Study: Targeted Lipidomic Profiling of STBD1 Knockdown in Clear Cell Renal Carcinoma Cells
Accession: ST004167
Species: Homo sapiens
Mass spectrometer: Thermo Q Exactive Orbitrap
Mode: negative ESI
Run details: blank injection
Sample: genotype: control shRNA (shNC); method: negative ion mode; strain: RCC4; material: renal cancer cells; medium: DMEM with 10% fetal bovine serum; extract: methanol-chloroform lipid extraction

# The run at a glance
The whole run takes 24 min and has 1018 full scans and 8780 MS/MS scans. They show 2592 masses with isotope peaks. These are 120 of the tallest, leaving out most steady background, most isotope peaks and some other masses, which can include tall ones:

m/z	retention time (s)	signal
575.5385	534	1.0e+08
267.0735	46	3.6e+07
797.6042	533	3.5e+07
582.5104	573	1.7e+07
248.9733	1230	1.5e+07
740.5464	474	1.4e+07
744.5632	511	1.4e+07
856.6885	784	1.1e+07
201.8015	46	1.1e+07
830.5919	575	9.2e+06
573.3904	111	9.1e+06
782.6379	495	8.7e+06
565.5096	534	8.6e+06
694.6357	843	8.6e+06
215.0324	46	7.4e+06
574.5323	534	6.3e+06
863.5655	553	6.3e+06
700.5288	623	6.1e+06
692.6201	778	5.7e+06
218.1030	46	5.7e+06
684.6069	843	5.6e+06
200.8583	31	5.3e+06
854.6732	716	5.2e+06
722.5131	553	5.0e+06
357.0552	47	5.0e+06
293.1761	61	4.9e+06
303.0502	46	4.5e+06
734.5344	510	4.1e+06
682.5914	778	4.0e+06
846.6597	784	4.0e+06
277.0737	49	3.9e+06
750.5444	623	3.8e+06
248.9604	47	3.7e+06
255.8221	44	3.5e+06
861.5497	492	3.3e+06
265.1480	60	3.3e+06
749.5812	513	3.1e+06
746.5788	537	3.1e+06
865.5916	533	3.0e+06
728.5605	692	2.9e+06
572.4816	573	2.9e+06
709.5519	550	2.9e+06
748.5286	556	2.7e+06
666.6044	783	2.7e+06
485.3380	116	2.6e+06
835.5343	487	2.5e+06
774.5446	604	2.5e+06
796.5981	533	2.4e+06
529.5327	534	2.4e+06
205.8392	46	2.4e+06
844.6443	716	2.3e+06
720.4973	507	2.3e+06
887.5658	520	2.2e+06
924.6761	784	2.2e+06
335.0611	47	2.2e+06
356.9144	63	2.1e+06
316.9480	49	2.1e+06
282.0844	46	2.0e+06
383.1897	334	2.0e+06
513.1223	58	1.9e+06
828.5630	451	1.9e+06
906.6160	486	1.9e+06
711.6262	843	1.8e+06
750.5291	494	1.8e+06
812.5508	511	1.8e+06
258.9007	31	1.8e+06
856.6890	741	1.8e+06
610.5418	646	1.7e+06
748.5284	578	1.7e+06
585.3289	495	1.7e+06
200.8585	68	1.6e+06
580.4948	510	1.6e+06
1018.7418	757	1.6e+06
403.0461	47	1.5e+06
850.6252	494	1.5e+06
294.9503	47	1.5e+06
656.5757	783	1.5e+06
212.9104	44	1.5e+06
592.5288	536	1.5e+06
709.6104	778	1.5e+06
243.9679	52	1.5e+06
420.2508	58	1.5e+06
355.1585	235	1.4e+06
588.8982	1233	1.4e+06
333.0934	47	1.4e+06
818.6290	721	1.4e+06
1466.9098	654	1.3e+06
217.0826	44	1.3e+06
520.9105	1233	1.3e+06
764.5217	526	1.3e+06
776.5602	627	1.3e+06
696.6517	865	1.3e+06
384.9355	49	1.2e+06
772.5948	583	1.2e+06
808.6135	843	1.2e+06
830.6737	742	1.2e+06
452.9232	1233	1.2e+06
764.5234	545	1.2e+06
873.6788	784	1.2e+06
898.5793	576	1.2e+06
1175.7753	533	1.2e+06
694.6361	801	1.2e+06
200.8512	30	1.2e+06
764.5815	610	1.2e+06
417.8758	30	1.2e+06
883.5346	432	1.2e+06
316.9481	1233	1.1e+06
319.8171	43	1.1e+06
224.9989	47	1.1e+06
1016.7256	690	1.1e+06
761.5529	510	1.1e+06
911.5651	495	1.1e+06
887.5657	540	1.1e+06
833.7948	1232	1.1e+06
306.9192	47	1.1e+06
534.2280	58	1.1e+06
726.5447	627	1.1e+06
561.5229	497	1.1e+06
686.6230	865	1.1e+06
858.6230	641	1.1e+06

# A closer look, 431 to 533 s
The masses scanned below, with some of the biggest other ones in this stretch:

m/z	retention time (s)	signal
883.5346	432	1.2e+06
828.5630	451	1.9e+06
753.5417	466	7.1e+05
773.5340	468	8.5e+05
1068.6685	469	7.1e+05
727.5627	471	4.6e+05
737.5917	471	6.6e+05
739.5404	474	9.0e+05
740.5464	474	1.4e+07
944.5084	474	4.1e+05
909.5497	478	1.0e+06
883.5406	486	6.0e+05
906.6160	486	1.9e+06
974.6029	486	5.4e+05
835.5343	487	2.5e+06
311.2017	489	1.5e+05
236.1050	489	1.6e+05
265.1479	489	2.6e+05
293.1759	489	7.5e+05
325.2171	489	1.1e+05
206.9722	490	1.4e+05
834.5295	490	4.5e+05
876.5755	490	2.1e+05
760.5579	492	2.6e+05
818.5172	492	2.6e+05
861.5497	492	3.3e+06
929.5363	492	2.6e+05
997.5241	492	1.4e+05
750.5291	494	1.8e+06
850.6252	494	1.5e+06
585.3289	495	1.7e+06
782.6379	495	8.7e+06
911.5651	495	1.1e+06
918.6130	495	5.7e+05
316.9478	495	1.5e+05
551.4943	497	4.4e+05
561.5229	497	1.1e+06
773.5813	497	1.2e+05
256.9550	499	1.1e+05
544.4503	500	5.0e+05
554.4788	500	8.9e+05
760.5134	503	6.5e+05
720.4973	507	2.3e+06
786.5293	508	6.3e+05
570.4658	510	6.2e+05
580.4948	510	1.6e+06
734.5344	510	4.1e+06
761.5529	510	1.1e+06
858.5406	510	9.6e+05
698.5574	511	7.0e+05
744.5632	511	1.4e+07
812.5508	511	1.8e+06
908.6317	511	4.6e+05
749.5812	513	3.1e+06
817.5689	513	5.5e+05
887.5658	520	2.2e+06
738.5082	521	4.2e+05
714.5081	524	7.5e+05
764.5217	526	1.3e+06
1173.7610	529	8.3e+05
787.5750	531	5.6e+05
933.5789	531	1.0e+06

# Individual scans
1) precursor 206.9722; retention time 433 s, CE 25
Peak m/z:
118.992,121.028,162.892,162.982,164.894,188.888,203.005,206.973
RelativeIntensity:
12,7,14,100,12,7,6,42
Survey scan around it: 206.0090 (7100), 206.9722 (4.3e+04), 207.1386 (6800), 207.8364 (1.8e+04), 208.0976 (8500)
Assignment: Likely inorganic or metal-containing ion. (p = 0.80)

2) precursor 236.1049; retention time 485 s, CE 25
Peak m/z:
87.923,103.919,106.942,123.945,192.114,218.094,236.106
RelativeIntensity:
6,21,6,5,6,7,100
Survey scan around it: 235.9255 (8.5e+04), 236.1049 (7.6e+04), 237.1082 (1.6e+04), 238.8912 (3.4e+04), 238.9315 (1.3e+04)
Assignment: Likely inorganic or metal-containing ion. A better scan would help confirm this. (p = 0.78) The spectrum may be mixed.

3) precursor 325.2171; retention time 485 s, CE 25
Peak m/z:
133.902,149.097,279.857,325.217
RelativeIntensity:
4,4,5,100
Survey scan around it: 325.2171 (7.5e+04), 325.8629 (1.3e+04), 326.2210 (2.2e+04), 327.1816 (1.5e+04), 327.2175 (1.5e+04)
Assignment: Ion formula C22H29O2-; adduct and structure open. A better scan would help confirm this.

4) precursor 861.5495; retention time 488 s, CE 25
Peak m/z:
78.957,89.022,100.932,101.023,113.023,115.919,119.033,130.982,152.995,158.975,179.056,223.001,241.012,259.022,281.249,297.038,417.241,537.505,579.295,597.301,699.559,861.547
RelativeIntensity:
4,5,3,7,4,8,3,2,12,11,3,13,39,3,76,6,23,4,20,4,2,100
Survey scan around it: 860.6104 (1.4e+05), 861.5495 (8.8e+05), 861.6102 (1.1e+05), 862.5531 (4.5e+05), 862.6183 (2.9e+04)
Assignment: phosphatidylinositol; PI 18:1_18:1; C45H83O13P; [M-H]-.
Fragment ions: 861.547 C45H82O13P- precursor | 579.295 C27H48O11P- | 537.505 C38H65O- | 417.241 C21H38O6P- | 297.038 C9H14O9P- | 281.249 C18H33O2- | 241.012 C6H10O8P- | 223.001 C6H8O7P- | 152.995 C3H6O5P-

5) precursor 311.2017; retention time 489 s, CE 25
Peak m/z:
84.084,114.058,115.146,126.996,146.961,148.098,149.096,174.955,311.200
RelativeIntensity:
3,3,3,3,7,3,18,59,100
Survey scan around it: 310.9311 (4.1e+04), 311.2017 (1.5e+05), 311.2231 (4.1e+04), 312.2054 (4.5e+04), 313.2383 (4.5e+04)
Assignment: Best ion formula, uncertain: C21H27O2-.

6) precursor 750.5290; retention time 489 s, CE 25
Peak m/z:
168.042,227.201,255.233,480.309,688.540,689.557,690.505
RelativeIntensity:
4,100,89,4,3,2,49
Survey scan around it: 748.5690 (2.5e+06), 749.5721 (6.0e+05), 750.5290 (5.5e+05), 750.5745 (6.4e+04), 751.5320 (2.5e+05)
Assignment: phosphatidylcholine; PC 14:0_16:0; C38H76NO8P; [M+HCOO]-.
Fragment ions: 480.309 C23H47NO7P- | 255.233 C16H31O2- | 227.201 C14H27O2- | 168.042 C4H11NO4P-

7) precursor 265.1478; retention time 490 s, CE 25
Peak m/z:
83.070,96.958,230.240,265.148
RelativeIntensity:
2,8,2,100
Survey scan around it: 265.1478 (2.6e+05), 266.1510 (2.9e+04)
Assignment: Best ion formula, uncertain: C12H25O4S-.

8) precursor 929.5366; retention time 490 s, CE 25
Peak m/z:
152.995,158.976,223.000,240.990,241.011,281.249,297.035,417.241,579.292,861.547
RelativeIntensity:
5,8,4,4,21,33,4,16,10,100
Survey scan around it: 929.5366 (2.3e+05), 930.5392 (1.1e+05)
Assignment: Appears at about the same time as scan 4, and the two masses fit one molecule, C45H83O13P, as [M-H]- there and [M-H+HCOONa]- here. Probably PI 36:2, C45H83O13P, as [M-H+HCOONa]-. This ion alone may not settle the call. (p = 0.89).
Fragment ions: 579.292 C25H49NaO11P- | 281.249 C18H33O2-

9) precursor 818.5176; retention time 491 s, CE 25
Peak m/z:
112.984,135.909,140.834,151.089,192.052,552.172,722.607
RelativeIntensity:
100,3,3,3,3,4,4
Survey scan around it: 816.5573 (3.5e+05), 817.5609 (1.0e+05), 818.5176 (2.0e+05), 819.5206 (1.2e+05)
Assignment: Elutes with scan 6, and together they fit one molecule, C38H76NO8P, as [M+HCOO]- there and [M+HCOO+HCOONa]- here. That would make the ion C40H78NNaO12P-.

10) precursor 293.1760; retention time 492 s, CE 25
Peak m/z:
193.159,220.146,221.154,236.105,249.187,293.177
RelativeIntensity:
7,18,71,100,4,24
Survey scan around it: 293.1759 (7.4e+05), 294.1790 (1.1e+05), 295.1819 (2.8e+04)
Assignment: Ion formula C17H25O4-; adduct and structure open. (p = 1.00).
Fragment ions: 293.177 C17H25O4- precursor | 249.187 C16H25O2- loss of CO2 | 236.105 C13H16O4-• | 221.154 C14H21O2- loss of C3H4O2 | 220.146 C14H20O2-• | 193.159 C13H21O-

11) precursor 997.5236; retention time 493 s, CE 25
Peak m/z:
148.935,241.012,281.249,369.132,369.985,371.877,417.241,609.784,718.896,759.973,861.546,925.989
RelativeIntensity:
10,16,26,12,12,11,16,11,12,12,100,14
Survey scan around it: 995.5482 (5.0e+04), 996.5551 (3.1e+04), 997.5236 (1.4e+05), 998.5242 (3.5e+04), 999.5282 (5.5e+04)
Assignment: Best ion formula, uncertain: C49H83NaO17P-. This ion alone may not settle the call.

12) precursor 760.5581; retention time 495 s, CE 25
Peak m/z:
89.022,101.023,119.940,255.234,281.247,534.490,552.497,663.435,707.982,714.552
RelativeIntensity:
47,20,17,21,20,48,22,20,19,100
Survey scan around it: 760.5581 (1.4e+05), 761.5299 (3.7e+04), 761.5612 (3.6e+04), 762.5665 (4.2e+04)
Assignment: Best ion formula, uncertain: C41H78NO11-. (p = 0.73).
Fragment ions: 714.552 C40H76NO9- loss of CH2O2 | 534.490 C34H64NO3- | 255.234 C16H31O2-

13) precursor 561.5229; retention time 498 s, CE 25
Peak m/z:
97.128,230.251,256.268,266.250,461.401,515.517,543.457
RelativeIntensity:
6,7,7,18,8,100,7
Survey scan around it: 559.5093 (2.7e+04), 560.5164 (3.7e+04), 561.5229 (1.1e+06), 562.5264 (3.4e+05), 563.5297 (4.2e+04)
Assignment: Mass differences fit CH2O2 to 515.517. Formula candidates: C32H69N2O5-, score 0.16.

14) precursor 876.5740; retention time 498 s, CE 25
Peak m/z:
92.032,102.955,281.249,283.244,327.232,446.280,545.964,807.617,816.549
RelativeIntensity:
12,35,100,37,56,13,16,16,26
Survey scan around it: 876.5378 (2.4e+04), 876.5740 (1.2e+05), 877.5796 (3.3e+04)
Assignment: C49H83NO10P-; most likely C48H82NO8P as [M+HCOO]-. No structure assigned. (p = 0.90). Class: Glycerophospholipids.
Fragment ions: 327.232 C22H31O2- | 281.249 C18H33O2-

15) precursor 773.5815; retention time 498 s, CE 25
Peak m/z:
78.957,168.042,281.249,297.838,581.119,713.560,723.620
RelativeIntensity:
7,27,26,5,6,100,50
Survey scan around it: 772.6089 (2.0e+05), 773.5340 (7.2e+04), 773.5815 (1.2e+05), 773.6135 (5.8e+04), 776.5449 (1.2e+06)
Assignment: C42H82N2O8P-; most likely C41H81N2O6P as [M+HCOO]-. No structure assigned. (p = 0.90) Class: Sphingolipids. A better scan would help confirm this. The spectrum may be mixed.
Fragment ions: 713.560 C40H78N2O6P- loss of C2H4O2 | 281.249 C18H33O2- | 168.042 C8H8O4-•

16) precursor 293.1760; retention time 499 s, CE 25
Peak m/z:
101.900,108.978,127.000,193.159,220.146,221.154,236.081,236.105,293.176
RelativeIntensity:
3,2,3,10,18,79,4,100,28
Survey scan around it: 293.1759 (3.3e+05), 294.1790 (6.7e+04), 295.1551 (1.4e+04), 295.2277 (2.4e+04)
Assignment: Ion formula C17H25O4-; adduct and structure open. (p = 1.00).
Fragment ions: 293.176 C17H25O4- precursor | 236.105 C13H16O4-• | 221.154 C14H21O2- loss of C3H4O2 | 220.146 C14H20O2-• | 193.159 C13H21O-

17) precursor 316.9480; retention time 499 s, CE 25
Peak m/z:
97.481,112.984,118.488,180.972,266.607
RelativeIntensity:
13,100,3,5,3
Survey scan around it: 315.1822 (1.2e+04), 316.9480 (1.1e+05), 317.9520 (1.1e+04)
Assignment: Likely salt cluster ion: C5HO6F6Na2-. (p = 0.95)

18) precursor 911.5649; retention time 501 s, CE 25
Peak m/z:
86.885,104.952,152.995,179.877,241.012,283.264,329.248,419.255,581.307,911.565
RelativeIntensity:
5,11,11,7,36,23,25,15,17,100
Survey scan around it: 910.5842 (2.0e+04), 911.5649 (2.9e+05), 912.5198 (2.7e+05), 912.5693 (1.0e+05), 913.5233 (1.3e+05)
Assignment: Fragments are those of a phosphatidylinositol. Mass fits PI 18:0_22:5, C49H85O13P, as [M-H]-.
Fragment ions: 911.565 C49H84O13P- precursor | 329.248 C22H33O2- | 283.264 C18H35O2- | 241.012 C6H10O8P- | 152.995 C3H6O5P-

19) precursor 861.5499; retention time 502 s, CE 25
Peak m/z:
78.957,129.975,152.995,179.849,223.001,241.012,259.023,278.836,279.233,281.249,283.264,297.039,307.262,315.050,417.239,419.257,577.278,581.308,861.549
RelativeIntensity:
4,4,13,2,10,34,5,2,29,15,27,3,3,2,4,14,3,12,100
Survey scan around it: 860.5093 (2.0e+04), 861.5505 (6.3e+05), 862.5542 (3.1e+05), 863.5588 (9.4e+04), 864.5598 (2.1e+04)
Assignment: PI 36:2, C45H83O13P, [M-H]-; phosphatidylinositol by its class-specific fragments.
Fragment ions: 861.549 C45H82O13P- precursor | 581.308 C27H50O11P- | 577.278 C27H46O11P- | 419.257 C21H40O6P- | 315.050 C16H11O7- | 283.264 C18H35O2- | 281.249 C18H33O2- | 279.233 C18H31O2- | 259.023 C6H12O9P- | 241.012 C6H10O8P- | 223.001 C6H8O7P- | 152.995 C3H6O5P-

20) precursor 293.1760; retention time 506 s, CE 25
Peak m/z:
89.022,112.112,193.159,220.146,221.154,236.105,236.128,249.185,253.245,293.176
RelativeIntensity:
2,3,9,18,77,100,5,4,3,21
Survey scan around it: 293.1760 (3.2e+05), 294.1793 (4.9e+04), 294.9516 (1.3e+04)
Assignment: Ion formula C17H25O4-; adduct and structure open. (p = 1.00).
Fragment ions: 293.176 C17H25O4- precursor | 249.185 C16H25O2- loss of CO2 | 236.105 C13H16O4-• | 221.154 C14H21O2- loss of C3H4O2 | 220.146 C14H20O2-• | 193.159 C13H21O-

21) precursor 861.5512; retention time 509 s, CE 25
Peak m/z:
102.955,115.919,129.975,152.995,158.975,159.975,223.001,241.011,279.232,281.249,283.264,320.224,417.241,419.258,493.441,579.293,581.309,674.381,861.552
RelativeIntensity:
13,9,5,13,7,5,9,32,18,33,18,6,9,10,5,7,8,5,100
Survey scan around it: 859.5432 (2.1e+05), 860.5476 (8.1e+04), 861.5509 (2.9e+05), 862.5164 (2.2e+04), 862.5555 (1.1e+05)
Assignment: [M-H]- of PI 36:2, C45H83O13P (rule-based lipid annotation).
Fragment ions: 861.552 C45H82O13P- precursor | 674.381 C34H59O11P-• | 581.309 C27H50O11P- | 579.293 C27H48O11P- | 493.441 C35H57O- | 419.258 C21H40O6P- | 417.241 C21H38O6P- | 283.264 C18H35O2- | 281.249 C18H33O2- | 279.232 C18H31O2- | 223.001 C6H8O7P- | 152.995 C3H6O5P-

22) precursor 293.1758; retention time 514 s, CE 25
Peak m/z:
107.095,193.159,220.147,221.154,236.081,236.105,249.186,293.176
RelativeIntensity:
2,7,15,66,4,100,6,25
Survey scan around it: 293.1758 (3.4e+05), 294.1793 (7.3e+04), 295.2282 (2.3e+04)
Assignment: Ion formula C17H25O4-; adduct and structure open. (p = 1.00).
Fragment ions: 293.176 C17H25O4- precursor | 249.186 C16H25O2- loss of CO2 | 236.105 C13H16O4-• | 221.154 C14H21O2- loss of C3H4O2 | 220.147 C14H20O2-• | 193.159 C13H21O-

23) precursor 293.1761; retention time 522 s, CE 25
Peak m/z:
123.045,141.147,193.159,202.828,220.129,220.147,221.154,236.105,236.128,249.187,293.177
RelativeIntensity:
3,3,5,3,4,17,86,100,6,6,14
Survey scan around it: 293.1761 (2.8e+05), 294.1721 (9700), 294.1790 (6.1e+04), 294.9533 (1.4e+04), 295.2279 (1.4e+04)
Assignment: C17H25O4-; most likely C17H26O4 as [M-H]-. No structure assigned. (p = 0.97).
Fragment ions: 293.177 C17H25O4- precursor | 236.105 C13H16O4-• | 221.154 C14H21O2- loss of C3H4O2 | 220.147 C14H20O2-• | 193.159 C13H21O-
Possible structures for C17H26O4 [M-H]- (probability): CC(C)(C)C1=CC(O)(CCC(=O)O)C=C(C(C)(C)C)C1=O, p=0.36 | CCOC(=O)C1=CC(O)(C(C)(C)C)C(=O)C(C(C)(C)C)=C1, p=0.04 | (3,5-ditert-butyl-4-hydroxyphenyl) 3-hydroxypropanoate, CC(C)(C)c1cc(OC(=O)CCO)cc(C(C)(C)C)c1O, p=0.04 | none of these, p=0.56

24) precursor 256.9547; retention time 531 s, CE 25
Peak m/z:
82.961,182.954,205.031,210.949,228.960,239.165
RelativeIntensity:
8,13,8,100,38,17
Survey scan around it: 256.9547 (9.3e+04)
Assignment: Likely inorganic or metal-containing ion. (p = 0.80)

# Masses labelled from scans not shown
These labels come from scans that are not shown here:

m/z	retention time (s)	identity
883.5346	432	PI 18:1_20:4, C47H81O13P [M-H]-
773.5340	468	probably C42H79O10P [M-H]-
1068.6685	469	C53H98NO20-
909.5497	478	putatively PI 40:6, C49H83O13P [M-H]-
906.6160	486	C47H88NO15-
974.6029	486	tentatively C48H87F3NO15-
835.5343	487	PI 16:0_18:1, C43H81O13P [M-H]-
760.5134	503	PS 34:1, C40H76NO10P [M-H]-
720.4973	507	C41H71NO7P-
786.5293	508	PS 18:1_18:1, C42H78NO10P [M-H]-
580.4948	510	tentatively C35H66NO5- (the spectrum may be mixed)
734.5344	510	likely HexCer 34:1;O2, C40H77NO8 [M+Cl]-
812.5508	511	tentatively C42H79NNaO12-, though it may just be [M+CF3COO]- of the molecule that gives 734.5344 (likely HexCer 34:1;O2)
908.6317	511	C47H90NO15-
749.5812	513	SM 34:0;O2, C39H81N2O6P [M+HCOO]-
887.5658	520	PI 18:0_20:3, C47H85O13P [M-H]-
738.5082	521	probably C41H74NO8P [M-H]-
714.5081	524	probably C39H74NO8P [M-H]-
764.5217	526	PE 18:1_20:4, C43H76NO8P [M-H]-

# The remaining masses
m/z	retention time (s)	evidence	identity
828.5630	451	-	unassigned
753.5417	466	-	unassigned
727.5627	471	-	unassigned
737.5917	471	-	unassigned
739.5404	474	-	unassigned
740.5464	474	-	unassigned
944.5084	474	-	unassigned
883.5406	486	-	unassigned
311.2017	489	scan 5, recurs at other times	tentatively C21H27O2- (perhaps background, or a peak's tail)
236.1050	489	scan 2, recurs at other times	probably an inorganic or metal-containing ion (perhaps background, or a peak's tail)
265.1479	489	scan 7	tentatively C12H25O4S-
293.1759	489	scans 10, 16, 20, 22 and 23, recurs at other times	probably C17H26O4 [M-H]- (perhaps background, or a peak's tail)
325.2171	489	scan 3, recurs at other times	probably C22H29O2- (perhaps background, or a peak's tail)
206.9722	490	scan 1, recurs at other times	probably an inorganic or metal-containing ion (perhaps background, or a peak's tail)
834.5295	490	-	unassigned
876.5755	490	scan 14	probably C48H82NO8P [M+HCOO]-
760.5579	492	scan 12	tentatively C41H78NO11-
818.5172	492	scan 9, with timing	probably [M+HCOO+HCOONa]- of the molecule that gives 750.5291 (PC 14:0_16:0)
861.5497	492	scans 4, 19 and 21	PI 18:1_18:1, C45H83O13P [M-H]-
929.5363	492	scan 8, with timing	probably [M-H+HCOONa]- of the molecule that gives 861.5497 (PI 18:1_18:1)
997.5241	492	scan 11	tentatively C49H83NaO17P-
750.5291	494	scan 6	PC 14:0_16:0, C38H76NO8P [M+HCOO]-
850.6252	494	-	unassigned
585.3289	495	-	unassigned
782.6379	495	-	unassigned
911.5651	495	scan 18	PI 18:0_22:5, C49H85O13P [M-H]-
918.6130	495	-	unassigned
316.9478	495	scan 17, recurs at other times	probably a salt cluster ion (perhaps background, or a peak's tail)
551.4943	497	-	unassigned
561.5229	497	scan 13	unassigned
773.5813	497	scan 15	probably C41H81N2O6P [M+HCOO]- (the spectrum may be mixed)
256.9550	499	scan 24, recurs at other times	probably an inorganic or metal-containing ion (perhaps background, or a peak's tail)
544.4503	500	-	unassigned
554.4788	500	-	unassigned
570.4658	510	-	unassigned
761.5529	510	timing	probably [M+NO3]- of the molecule that gives 734.5344 (likely HexCer 34:1;O2)
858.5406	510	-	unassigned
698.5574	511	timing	probably [M-H]- of the molecule that gives 734.5344 (likely HexCer 34:1;O2)
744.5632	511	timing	probably [M+HCOO]- of the molecule that gives 734.5344 (likely HexCer 34:1;O2)
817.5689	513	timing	probably [M+HCOO+HCOONa]- of the molecule that gives 749.5812 (SM 34:0;O2)
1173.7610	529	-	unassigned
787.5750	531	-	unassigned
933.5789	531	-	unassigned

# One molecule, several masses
- At 492 s, 2 masses probably come from one molecule, PI 18:1_18:1 (C45H83O13P): 861.5497 [M-H]- and 929.5363 [M-H+HCOONa]-.
- At 494 s, 2 masses probably come from one molecule, PC 14:0_16:0 (C38H76NO8P): 750.5291 [M+HCOO]- and 818.5172 [M+HCOO+HCOONa]-.
- At 510 s, 4 masses probably come from one molecule, likely HexCer 34:1;O2 (C40H77NO8): 734.5344 [M+Cl]-, 698.5574 [M-H]-, 744.5632 [M+HCOO]- and 761.5529 [M+NO3]-.
- At 513 s, 2 masses probably come from one molecule, SM 34:0;O2 (C39H81N2O6P): 749.5812 [M+HCOO]- and 817.5689 [M+HCOO+HCOONa]-.